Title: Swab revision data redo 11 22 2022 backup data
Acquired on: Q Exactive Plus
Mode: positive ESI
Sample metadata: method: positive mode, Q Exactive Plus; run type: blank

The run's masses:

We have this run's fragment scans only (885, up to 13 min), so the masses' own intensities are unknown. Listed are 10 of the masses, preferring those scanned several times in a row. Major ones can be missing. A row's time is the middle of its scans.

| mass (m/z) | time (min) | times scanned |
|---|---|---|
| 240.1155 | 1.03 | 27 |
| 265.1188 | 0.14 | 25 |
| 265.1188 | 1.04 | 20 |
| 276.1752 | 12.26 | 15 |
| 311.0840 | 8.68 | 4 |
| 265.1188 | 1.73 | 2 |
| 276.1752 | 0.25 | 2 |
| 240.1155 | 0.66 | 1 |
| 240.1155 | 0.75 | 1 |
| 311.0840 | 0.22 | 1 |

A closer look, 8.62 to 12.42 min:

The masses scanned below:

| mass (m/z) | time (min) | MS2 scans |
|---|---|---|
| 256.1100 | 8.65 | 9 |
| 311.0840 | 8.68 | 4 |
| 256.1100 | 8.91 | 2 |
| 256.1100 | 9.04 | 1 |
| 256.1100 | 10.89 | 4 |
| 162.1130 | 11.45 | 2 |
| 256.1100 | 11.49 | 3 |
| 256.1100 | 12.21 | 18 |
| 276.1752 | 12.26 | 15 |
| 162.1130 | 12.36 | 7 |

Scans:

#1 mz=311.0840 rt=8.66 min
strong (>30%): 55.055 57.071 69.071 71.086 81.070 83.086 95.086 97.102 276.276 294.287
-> Low-mass fragments fit 97.102 C7H13+, 95.086 C7H11+, 83.086 C6H11+, 81.070 C6H9+, 71.086 C5H11+, 69.071 C5H9+, 57.071 C4H9+, 55.055 C4H7+.

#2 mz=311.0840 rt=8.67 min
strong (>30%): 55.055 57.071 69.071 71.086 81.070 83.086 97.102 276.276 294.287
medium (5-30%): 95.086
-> Low-mass fragments fit 97.102 C7H13+, 95.086 C7H11+, 83.086 C6H11+, 81.070 C6H9+, 71.086 C5H11+, 69.071 C5H9+, 57.071 C4H9+, 55.055 C4H7+.

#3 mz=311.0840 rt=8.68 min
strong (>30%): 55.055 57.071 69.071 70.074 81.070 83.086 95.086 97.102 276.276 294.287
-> Low-mass fragments fit 97.102 C7H13+, 95.086 C7H11+, 83.086 C6H11+, 81.070 C6H9+, 69.071 C5H9+, 57.071 C4H9+, 55.055 C4H7+.

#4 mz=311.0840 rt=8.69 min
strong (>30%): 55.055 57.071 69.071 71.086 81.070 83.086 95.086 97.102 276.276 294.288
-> Low-mass fragments fit 97.102 C7H13+, 95.086 C7H11+, 83.086 C6H11+, 81.070 C6H9+, 71.086 C5H11+, 69.071 C5H9+, 57.071 C4H9+, 55.055 C4H7+.

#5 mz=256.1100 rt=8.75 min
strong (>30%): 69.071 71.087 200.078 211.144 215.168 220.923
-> Tentative composition C13H19ClNO2+.

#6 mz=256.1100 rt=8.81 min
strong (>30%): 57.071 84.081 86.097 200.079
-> Tentative composition C13H19ClNO2+. (p = 0.51).
Annotated peaks:
  57.071 C4H9+ loss of C9H10ClNO2
  84.081 C5H10N+ loss of C8H9ClO2
  86.097 C5H12N+ loss of C8H7ClO2

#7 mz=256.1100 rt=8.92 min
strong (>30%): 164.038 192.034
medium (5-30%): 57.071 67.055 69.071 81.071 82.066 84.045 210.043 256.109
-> Formula candidates: C13H19ClNO2+, score 0.43. Low-mass fragments fit 84.045 C4H6NO+, 82.066 C5H8N+, 81.071 C6H9+, 69.071 C5H9+, 67.055 C5H7+, 57.071 C4H9+. Possible markers: 84.045 (glutamate or glutamine fragment).

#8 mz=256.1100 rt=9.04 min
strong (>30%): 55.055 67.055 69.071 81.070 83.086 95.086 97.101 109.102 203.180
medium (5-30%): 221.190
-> Tentative composition C13H19ClNO2+. This spectrum alone may not be enough to confirm it. (p = 0.64).
Annotated peaks:
  55.055 C4H7+
  67.055 C5H7+ loss of C8H12ClNO2
  69.071 C5H9+ loss of C8H10ClNO2
  81.070 C6H9+ loss of C7H10ClNO2
  83.086 C6H11+ loss of C7H8ClNO2
  95.086 C7H11+ loss of C6H8ClNO2
  97.101 C7H13+ loss of C6H6ClNO2
  109.102 C8H13+ loss of C5H6ClNO2

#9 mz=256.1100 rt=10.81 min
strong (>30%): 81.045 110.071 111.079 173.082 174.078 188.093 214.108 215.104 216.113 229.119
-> Probably not a sample metabolite as such: magnesium adduct ion, MgC18H16+. (p = 0.51)

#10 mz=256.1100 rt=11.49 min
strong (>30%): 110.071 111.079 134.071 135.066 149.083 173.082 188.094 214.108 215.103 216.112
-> Probably not a sample metabolite as such: magnesium adduct ion, MgC18H16+. (p = 0.51)

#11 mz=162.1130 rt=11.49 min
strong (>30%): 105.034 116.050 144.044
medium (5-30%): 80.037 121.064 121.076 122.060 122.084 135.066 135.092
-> Tentative composition C7H16NO3+. This scan alone may not settle the call.

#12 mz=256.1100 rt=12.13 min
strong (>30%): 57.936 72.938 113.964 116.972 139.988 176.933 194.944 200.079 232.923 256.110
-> Tentative composition C13H19ClNO2+. This scan alone may not settle the call.

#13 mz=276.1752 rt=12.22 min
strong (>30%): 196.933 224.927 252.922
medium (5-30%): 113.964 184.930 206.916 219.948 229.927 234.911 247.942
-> Likely inorganic or metal-containing ion. (p = 0.80)

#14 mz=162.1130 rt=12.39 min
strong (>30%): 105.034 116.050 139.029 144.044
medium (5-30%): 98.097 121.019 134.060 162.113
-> Tentative composition C7H16NO3+. Another ion of the same compound would help confirm this.

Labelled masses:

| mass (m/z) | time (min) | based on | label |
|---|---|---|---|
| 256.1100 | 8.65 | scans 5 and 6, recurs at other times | tentatively C13H19ClNO2+ (perhaps background, or a peak's tail) |
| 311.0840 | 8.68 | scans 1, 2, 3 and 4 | unassigned |
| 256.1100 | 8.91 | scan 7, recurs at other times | unassigned (perhaps background, or a peak's tail) |
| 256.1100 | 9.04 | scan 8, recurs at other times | tentatively C13H19ClNO2+ (perhaps background, or a peak's tail) |
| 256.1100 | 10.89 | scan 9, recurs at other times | probably a magnesium adduct ion (perhaps background, or a peak's tail) |
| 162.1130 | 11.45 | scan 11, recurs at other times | tentatively C7H16NO3+ (perhaps background, or a peak's tail) |
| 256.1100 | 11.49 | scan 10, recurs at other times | probably a magnesium adduct ion (perhaps background, or a peak's tail) |
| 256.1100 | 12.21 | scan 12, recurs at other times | tentatively C13H19ClNO2+ (perhaps background, or a peak's tail) |
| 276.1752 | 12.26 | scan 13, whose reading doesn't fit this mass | unassigned |
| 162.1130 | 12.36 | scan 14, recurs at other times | tentatively C7H16NO3+ (perhaps background, or a peak's tail) |